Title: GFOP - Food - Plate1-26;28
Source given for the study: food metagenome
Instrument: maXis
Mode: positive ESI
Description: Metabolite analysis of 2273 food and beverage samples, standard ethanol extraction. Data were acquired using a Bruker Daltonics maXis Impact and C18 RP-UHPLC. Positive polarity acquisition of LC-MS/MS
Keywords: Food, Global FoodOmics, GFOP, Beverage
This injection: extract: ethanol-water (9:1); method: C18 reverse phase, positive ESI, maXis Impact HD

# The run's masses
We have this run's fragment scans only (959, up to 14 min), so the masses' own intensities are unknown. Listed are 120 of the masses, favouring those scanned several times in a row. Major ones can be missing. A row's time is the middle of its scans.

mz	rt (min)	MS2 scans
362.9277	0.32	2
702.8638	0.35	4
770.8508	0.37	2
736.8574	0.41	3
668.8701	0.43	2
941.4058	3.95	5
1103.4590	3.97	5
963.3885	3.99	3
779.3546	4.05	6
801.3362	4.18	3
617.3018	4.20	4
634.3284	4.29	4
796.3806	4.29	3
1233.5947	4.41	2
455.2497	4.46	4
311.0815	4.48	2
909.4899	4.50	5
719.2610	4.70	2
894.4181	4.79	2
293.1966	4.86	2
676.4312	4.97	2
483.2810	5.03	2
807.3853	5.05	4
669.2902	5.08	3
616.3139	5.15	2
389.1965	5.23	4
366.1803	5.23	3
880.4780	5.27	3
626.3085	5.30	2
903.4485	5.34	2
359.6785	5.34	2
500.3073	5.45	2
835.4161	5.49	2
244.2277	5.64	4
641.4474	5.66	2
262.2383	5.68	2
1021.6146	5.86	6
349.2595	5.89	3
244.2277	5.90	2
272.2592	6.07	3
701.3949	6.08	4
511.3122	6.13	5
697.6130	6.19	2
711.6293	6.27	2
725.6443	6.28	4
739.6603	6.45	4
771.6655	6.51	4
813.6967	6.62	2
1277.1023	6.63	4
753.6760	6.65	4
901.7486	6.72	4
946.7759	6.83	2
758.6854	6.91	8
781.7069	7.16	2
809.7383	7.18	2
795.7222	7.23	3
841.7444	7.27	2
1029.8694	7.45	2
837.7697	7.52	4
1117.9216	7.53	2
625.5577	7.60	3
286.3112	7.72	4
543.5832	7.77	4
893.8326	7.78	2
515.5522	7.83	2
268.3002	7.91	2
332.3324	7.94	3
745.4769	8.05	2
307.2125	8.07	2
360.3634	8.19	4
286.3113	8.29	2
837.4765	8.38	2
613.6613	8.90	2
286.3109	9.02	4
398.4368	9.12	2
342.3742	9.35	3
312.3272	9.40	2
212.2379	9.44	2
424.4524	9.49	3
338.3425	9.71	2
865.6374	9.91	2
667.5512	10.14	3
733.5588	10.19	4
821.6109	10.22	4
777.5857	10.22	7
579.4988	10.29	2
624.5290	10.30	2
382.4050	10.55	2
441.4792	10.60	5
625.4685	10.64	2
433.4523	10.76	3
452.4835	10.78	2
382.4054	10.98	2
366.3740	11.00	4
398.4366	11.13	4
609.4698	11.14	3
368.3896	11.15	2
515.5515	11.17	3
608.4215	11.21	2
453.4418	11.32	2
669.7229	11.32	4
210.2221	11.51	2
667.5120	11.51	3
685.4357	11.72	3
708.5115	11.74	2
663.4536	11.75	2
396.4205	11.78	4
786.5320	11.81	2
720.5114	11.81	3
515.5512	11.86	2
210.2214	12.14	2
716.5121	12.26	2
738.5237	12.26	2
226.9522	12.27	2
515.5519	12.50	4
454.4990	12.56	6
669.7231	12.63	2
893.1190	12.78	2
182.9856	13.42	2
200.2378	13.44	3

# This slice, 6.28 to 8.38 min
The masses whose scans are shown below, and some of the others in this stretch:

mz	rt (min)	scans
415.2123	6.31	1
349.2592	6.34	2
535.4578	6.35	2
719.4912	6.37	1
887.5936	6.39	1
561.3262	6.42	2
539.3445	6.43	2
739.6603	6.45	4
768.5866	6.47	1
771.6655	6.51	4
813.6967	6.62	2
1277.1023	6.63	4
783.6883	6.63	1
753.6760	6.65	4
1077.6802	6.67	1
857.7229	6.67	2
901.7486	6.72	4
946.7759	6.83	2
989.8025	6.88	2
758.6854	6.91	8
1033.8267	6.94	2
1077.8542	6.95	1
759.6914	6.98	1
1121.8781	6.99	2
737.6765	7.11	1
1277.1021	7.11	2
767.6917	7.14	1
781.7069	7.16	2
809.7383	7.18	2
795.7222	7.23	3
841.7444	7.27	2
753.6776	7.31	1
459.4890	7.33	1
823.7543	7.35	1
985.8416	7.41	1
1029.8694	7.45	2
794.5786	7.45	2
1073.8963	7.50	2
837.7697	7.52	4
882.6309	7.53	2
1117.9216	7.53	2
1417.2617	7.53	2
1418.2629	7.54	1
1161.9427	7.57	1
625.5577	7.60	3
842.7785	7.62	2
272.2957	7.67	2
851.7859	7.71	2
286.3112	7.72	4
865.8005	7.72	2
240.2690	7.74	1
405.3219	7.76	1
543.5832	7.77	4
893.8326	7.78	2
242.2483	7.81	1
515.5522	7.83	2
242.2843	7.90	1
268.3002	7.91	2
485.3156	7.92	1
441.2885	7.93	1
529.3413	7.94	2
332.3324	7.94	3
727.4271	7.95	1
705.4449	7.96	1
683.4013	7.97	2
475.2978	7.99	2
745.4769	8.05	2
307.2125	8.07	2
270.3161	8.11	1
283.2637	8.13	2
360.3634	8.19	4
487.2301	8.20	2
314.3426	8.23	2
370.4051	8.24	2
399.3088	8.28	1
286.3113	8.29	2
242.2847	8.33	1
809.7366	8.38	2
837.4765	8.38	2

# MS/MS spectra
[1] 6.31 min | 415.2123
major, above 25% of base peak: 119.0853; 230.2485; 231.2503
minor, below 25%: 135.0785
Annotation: Ion formula probably C24H31O6+. Some main peaks are unassigned, so the spectrum may be mixed.

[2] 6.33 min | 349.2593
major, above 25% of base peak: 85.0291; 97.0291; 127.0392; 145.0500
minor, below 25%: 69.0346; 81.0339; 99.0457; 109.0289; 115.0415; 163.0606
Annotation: [M+H]+ of C18H36O6; a weak lead is Lauryl glucoside, CCCCCCCCCCCCOC1OC(CO)C(O)C(O)C1O or something close to it. Confidence 0.61. Likely class: Fatty Acyls.
Peaks:
  69.0346 = C4H5O+
  81.0339 = C5H5O+
  85.0291 = C4H5O2+
  97.0291 = C5H5O2+
  109.0289 = C6H5O2+
  127.0392 = C6H7O3+
  145.0500 = C6H9O4+
  163.0606 = C6H11O5+ (loss of C12H26O)

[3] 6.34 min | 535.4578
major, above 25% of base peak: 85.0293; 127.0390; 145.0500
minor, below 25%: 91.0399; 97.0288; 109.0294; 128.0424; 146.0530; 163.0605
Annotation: Small ions: 163.0605 C6H11O5+, 145.0500 C6H9O4+, 109.0294 C6H5O2+, 97.0288 C5H5O2+. Often a marker: 163.0605 (hexose oxonium); isomers are possible.

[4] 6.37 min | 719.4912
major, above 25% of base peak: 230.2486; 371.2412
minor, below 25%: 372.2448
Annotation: Elutes with scan 2, and together they fit one molecule, C18H36O6, as [M+H]+ there and [2M+Na]+ here. That would make the ion C36H72NaO12+.
Peaks:
  371.2412 = C18H36NaO6+

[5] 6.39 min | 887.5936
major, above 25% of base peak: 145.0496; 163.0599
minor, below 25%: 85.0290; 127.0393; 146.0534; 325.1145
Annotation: Small ions: 127.0393 C6H7O3+, 85.0290 C4H5O2+.

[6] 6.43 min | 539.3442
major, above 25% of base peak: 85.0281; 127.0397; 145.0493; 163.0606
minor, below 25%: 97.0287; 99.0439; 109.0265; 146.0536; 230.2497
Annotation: Ion C26H51O11+, likely [M+H]+ of C26H50O11; structure open. Confidence 0.96. Likely class: Fatty Acyls.
Peaks:
  85.0281 = C4H5O2+
  97.0287 = C5H5O2+
  99.0439 = C5H7O2+
  127.0397 = C6H7O3+
  145.0493 = C6H9O4+
  163.0606 = C6H11O5+
Ranked candidates for C26H50O11 [M+H]+:
  CCCCCCCCCCCCCCOC1OC(CO)C(OC2OC(CO)C(O)C(O)C2O)C(O)C1O (11%)
  CCCCCCCCCCCCCCOC1OC(COC2OC(CO)C(O)C(O)C2O)C(O)C(O)C1O (4%)
  CCCCCCCCCCCCCCOC1OC(CO)C(O)C(O)C1OC1OC(CO)C(O)C(O)C1O (4%)
  something else (81%)

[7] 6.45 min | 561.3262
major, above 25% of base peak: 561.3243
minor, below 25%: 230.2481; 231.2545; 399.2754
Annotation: Comes out with scan 6, and the two masses fit one molecule, C26H50O11, as [M+H]+ there and [M+Na]+ here. The ion is then C26H50NaO11+.

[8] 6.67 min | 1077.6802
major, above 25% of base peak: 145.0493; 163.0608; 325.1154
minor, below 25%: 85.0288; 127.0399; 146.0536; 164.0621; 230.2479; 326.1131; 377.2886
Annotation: Small ions: 127.0399 C6H7O3+, 85.0288 C4H5O2+.

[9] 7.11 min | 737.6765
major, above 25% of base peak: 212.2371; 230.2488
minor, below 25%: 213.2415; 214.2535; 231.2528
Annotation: Tentative formulas, best first: C45H89N2O5+, score 0.18.

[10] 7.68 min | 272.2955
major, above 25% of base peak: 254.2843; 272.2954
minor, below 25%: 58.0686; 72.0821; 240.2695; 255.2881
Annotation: Ion C17H38NO+, likely [M+H]+ of C17H37NO; structure open. Confidence 0.88.
Peaks:
  240.2695 = C16H34N+ (loss of CH4O)
  254.2843 = C17H36N+ (loss of H2O)
  272.2954 = C17H38NO+ precursor

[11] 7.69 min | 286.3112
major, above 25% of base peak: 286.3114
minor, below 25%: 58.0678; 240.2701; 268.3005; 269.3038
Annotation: Ion formula C18H40NO+; adduct and structure open. Confidence 1.00.
Peaks:
  240.2701 = C16H34N+ (loss of C2H6O)
  268.3005 = C18H38N+ (loss of H2O)
  286.3114 = C18H40NO+ precursor

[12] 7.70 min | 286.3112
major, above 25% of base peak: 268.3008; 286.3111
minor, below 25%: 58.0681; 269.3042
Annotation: Ion formula C18H40NO+; adduct and structure open. Confidence 1.00.
Peaks:
  268.3008 = C18H38N+ (loss of H2O)
  286.3111 = C18H40NO+ precursor

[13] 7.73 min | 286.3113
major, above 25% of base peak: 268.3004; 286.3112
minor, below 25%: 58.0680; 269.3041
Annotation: Ion formula C18H40NO+; adduct and structure open. Confidence 1.00. Likely class: Organonitrogen compounds.
Peaks:
  268.3004 = C18H38N+ (loss of H2O)
  286.3112 = C18H40NO+ precursor

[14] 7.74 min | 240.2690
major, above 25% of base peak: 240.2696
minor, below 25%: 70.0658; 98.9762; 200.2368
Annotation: Ion formula C16H34N+; adduct and structure open. Possibly formed in the source. Confidence 0.93.
Peaks:
  70.0658 = C4H8N+ (loss of C12H26)
  200.2368 = C13H30N+ (loss of C3H4)
  240.2696 = C16H34N+ precursor

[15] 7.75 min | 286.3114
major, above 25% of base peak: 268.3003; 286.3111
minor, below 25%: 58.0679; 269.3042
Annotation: Ion C18H40NO+, likely [M+H]+ of C18H39NO; structure open. Confidence 0.97.
Peaks:
  268.3003 = C18H38N+ (loss of H2O)
  286.3111 = C18H40NO+ precursor

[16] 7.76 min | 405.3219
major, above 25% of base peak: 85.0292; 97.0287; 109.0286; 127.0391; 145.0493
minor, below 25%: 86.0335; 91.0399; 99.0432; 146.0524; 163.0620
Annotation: [M+H]+ of C22H44O6; a weak lead is 2-hexadecoxy-6-(hydroxymethyl)oxane-3,4,5-triol, CCCCCCCCCCCCCCCCOC1OC(CO)C(O)C(O)C1O or something close to it. Confidence 0.55. Likely class: Fatty Acyls.
Peaks:
  85.0292 = C4H5O2+
  91.0399 = C3H7O3+
  97.0287 = C5H5O2+
  109.0286 = C6H5O2+
  127.0391 = C6H7O3+
  145.0493 = C6H9O4+

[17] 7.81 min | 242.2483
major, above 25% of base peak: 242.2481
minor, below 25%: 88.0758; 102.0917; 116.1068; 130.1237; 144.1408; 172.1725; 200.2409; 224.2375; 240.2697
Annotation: Ion formula probably C15H32NO+. The call may need more than this one scan. Confidence 0.79.
Peaks:
  88.0758 = C4H10NO+ (loss of C11H22)
  102.0917 = C5H12NO+ (loss of C10H20)
  116.1068 = C6H14NO+ (loss of C9H18)
  130.1237 = C7H16NO+ (loss of C8H16)
  224.2375 = C15H30N+ (loss of H2O)
  242.2481 = C15H32NO+ precursor
Ranked candidates for C15H31NO [M+H]+:
  N-methyltetradecanamide, CCCCCCCCCCCCCC(=O)NC (7%)
  Pentadecanamide, CCCCCCCCCCCCCCC(N)=O (4%)
  something else (89%)

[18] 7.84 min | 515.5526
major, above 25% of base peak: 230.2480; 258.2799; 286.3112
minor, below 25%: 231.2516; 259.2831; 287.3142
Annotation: Ion formula probably C32H71N2O2+. Confidence 0.66.
Peaks:
  230.2480 = C14H32NO+
  258.2799 = C16H36NO+
  286.3112 = C18H40NO+
Ranked candidates for C16H35NO [2M+H]+:
  CCCCCCCCCCCCCNC(C)CO (in silico) (7%)
  1-(tridecylamino)propan-1-ol, CCCCCCCCCCCCCNC(O)CC (7%)
  something else (86%)

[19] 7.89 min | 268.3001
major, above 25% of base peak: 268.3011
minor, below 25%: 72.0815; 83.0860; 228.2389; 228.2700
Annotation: Ion C18H38N+, likely [M+H]+ of C18H37N; structure open. Confidence 0.71.
Peaks:
  72.0815 = C4H10N+ (loss of C14H28)
  83.0860 = C6H11+ (loss of C12H27N)
  228.2700 = C15H34N+ (loss of C3H4)
  268.3011 = C18H38N+ precursor
Ranked candidates for C18H37N [M+H]+:
  Oleylamine, CCCCCCCCC=CCCCCCCCCN (32%)
  something else (68%)

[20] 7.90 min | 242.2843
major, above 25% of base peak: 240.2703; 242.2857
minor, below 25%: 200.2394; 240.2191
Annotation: Ion formula probably C16H36N+. Possibly formed in the source.

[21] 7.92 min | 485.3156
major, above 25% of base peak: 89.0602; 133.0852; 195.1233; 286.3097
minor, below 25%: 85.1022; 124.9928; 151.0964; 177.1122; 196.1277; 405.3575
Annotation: Neutral losses: SO3 to 405.3575. Small ions: 89.0602 C4H9O2+. Often a marker: 89.0602 (polyethylene glycol unit); isomers are possible.

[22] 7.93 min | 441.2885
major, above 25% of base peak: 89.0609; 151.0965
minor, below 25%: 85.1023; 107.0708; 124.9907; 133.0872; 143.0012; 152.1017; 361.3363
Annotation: Ion formula probably C21H45O7S+. Confidence 0.60.
Peaks:
  85.1023 = C6H13+
  89.0609 = C4H9O2+
  107.0708 = C4H11O3+
  124.9907 = C2H5O4S+
  133.0872 = C6H13O3+
  143.0012 = C2H7O5S+
  151.0965 = C6H15O4+
Ranked candidates for C21H44O7S [M+H]+:
  2-[2-(2-pentadecoxyethoxy)ethoxy]ethyl hydrogen sulfate, CCCCCCCCCCCCCCCOCCOCCOCCOS(=O)(=O)O (44%)
  something else (56%)

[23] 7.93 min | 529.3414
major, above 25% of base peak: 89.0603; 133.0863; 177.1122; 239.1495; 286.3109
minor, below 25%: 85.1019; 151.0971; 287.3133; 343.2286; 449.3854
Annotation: Neutral losses: SO3 to 449.3854. Small ions: 133.0863 C6H13O3+, 89.0603 C4H9O2+, 85.1019 C6H13+. Often a marker: 133.0863 (polyethylene glycol unit), 89.0603 (polyethylene glycol unit); isomers are possible.

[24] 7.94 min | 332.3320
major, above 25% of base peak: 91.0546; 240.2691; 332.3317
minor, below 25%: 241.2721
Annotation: [M]+ of C23H42N: Benzyl-dimethyl-tetradecylammonium, CCCCCCCCCCCCCC[N+](C)(C)Cc1ccccc1, or an isomer much like it. Confidence 0.97. Likely class: Benzene and substituted derivatives.
Peaks:
  91.0546 = C7H7+
  240.2691 = C16H34N+ (loss of C7H8)
  332.3317 = C23H42N+ precursor

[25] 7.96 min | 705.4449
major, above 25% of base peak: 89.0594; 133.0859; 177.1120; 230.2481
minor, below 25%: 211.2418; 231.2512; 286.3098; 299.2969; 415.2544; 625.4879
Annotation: Ion formula probably C36H65O13+. Some main peaks are unassigned, so the spectrum may be mixed.

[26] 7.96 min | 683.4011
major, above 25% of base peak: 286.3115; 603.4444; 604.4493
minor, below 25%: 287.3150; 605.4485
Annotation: Ion C31H64NaO12S+, likely [M+Na]+ of C31H64O12S; structure open. Confidence 0.86.
Peaks:
  603.4444 = C31H64NaO9+ (loss of SO3)
Ranked candidates for C31H64O12S [M+Na]+:
  CCCCCCCCCCCCCCCOCCOCCOCCOCCOCCOCCOCCOCCOS(=O)(=O)O (in silico) (19%)
  something else (81%)

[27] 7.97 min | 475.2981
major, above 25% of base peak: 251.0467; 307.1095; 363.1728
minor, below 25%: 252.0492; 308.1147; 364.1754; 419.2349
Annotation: Ion C28H44O4P+, likely [M+H]+ of C28H43O4P; structure open. Confidence 0.90. Likely class: Organic phosphoric acids and derivatives.
Peaks:
  251.0467 = C12H12O4P+
  307.1095 = C16H20O4P+ (loss of C12H24)
  363.1728 = C20H28O4P+ (loss of C8H16)
  419.2349 = C24H36O4P+ (loss of C4H8)

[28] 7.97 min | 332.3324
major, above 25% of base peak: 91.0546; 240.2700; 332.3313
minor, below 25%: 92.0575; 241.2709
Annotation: [M]+ of C23H42N: Benzyl-dimethyl-tetradecylammonium, CCCCCCCCCCCCCC[N+](C)(C)Cc1ccccc1, or an isomer much like it. Confidence 0.97. Likely class: Benzene and substituted derivatives.
Peaks:
  91.0546 = C7H7+
  240.2700 = C16H34N+ (loss of C7H8)
  332.3313 = C23H42N+ precursor

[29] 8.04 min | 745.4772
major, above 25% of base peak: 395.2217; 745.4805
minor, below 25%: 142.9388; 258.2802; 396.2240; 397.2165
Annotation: Ion formula probably C41H71NaO8P+. This ion alone may not settle the call. Confidence 0.54.

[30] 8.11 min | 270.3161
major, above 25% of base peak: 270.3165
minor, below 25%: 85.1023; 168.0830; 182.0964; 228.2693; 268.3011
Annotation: Ion formula C18H40N+; adduct and structure open. Confidence 1.00. Likely class: Organonitrogen compounds.
Peaks:
  85.1023 = C6H13+ (loss of C12H27N)
  228.2693 = C15H34N+ (loss of C3H6)
  270.3165 = C18H40N+ precursor

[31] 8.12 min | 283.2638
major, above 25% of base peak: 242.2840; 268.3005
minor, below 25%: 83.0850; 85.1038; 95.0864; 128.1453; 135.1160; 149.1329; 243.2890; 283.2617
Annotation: Ion formula probably C18H35O2+. The call may need more than this one scan. Some main peaks are unassigned, so the spectrum may be mixed.

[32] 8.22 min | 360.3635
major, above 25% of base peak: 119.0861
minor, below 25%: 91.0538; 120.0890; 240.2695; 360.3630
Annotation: [M]+ of C25H46N; a weak lead is (4-ethylphenyl)methyl-dimethyl-tetradecylazanium, CCCCCCCCCCCCCC[N+](C)(C)Cc1ccc(CC)cc1 or something close to it. Confidence 0.62. Likely class: Benzene and substituted derivatives.
Peaks:
  91.0538 = C7H7+
  119.0861 = C9H11+
  240.2695 = C16H34N+ (loss of C9H12)
  360.3630 = C25H46N+ precursor

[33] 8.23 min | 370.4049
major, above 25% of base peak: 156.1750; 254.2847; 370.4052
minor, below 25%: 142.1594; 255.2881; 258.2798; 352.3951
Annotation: Ion C24H52NO+, likely [M+H]+ of C24H51NO; structure open. Confidence 0.89. Likely class: Organonitrogen compounds.
Peaks:
  142.1594 = C9H20N+
  156.1750 = C10H22N+
  254.2847 = C17H36N+ (loss of C7H16O)
  258.2798 = C16H36NO+ (loss of C8H16)
  352.3951 = C24H50N+ (loss of H2O)
  370.4052 = C24H52NO+ precursor
Ranked candidates for C24H51NO [M+H]+:
  N,N-dioctyloctan-1-amine oxide, CCCCCCCC[N+]([O-])(CCCCCCCC)CCCCCCCC (in silico) (16%)
  something else (84%)

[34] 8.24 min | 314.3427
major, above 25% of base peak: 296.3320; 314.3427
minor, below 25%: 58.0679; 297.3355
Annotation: Ion C20H44NO+, likely [M+H]+ of C20H43NO; structure open. Confidence 0.78.
Peaks:
  296.3320 = C20H42N+ (loss of H2O)
  314.3427 = C20H44NO+ precursor

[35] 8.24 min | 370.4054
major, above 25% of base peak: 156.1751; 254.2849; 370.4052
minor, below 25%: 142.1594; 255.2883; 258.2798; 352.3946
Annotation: Ion C24H52NO+, likely [M+H]+ of C24H51NO; structure open. Confidence 0.89. Likely class: Organonitrogen compounds.
Peaks:
  142.1594 = C9H20N+
  156.1751 = C10H22N+
  254.2849 = C17H36N+ (loss of C7H16O)
  258.2798 = C16H36NO+ (loss of C8H16)
  352.3946 = C24H50N+ (loss of H2O)
  370.4052 = C24H52NO+ precursor
Ranked candidates for C24H51NO [M+H]+:
  N,N-dioctyloctan-1-amine oxide, CCCCCCCC[N+]([O-])(CCCCCCCC)CCCCCCCC (in silico) (16%)
  something else (84%)

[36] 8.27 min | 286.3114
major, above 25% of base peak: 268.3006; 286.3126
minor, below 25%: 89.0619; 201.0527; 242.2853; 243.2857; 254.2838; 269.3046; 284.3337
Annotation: Ion C18H40NO+, likely [M+H]+ of C18H39NO; structure open. Confidence 0.95.
Peaks:
  242.2853 = C16H36N+ (loss of C2H4O)
  254.2838 = C17H36N+ (loss of CH4O)
  268.3006 = C18H38N+ (loss of H2O)
  286.3126 = C18H40NO+ precursor
Ranked candidates for C18H39NO [M+H]+:
  1-(pentadecylamino)propan-2-ol, CCCCCCCCCCCCCCCNCC(C)O (26%)
  something else (74%)

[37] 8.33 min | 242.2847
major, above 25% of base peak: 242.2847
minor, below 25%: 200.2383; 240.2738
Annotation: Ion formula C16H36N+; adduct and structure open.

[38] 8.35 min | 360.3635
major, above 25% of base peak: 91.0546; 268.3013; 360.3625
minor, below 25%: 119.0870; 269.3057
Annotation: [M]+ of C25H46N: Cetalkonium, CCCCCCCCCCCCCCCC[N+](C)(C)Cc1ccccc1, or an isomer much like it. Confidence 0.97. Likely class: Benzene and substituted derivatives.
Peaks:
  91.0546 = C7H7+
  268.3013 = C18H38N+ (loss of C7H8)
  360.3625 = C25H46N+ precursor

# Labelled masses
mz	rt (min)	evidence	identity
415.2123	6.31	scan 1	tentatively C24H31O6+ (the spectrum may be mixed)
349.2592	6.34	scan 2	tentatively Lauryl glucoside or an isomer, C18H36O6 [M+H]+, usually a lab contaminant
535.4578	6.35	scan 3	unknown
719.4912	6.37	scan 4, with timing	probably [2M+Na]+ of the molecule that gives 349.2592 (tentatively Lauryl glucoside or an isomer), usually a lab contaminant
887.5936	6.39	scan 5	unknown
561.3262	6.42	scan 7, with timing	probably [M+Na]+ of the molecule that gives 539.3445 (C26H50O11)
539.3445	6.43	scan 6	probably C26H50O11 [M+H]+
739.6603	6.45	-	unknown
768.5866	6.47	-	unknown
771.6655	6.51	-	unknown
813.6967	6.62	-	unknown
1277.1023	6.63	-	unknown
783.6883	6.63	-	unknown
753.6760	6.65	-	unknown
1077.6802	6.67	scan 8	unknown
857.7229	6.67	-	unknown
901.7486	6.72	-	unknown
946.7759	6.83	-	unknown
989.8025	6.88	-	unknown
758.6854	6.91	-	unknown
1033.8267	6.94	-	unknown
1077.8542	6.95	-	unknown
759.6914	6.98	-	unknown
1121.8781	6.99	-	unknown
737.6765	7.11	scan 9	unknown
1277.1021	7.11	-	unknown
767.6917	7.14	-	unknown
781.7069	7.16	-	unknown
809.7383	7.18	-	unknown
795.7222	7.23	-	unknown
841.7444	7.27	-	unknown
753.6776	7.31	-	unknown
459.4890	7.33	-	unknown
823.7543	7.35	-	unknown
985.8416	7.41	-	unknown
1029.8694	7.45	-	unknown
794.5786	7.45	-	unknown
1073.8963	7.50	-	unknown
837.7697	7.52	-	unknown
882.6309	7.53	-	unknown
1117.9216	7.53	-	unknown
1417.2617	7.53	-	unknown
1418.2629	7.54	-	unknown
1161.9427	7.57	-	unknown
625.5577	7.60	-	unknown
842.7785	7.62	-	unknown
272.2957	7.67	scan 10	probably C17H37NO [M+H]+
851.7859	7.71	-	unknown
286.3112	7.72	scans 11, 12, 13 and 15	probably C18H39NO [M+H]+
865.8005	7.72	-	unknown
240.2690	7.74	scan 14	C16H34N+
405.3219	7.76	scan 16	tentatively 2-hexadecoxy-6-(hydroxymethyl)oxane-3,4,5-triol or an isomer, C22H44O6 [M+H]+
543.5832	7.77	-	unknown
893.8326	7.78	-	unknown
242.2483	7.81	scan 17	tentatively C15H32NO+
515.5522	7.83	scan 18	tentatively C32H71N2O2+
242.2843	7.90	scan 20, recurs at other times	tentatively C16H36N+ (perhaps background, or a peak's tail)
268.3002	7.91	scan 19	probably C18H37N [M+H]+
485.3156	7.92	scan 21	unknown
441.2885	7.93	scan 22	tentatively C21H45O7S+
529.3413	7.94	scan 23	unknown
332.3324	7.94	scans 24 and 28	Benzyl-dimethyl-tetradecylammonium or an isomer, C23H42N [M]+, usually a lab contaminant
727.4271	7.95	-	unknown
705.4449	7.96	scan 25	tentatively C36H65O13+ (the spectrum may be mixed)
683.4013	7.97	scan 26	probably C31H64O12S [M+Na]+
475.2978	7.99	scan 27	probably C28H43O4P [M+H]+
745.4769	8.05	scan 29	tentatively C41H71NaO8P+
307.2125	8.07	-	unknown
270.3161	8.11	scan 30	C18H40N+
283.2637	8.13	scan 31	tentatively C18H35O2+ (the spectrum may be mixed)
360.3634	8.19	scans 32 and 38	Cetalkonium or an isomer, C25H46N [M]+, usually a lab contaminant
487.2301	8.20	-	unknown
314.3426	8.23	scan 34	probably C20H43NO [M+H]+
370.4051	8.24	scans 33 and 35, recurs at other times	probably C24H51NO [M+H]+ (perhaps background, or a peak's tail)
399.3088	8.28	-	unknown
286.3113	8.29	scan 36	probably C18H39NO [M+H]+
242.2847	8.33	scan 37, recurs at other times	probably C16H36N+ (perhaps background, or a peak's tail)
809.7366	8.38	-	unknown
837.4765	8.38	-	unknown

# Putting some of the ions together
- At 6.34 min, 2 masses probably come from one molecule, tentatively Lauryl glucoside or an isomer (C18H36O6), usually a lab contaminant: 349.2592 [M+H]+ and 719.4912 [2M+Na]+.
- At 6.43 min, 2 masses probably come from one molecule, C26H50O11: 539.3445 [M+H]+ and 561.3262 [M+Na]+.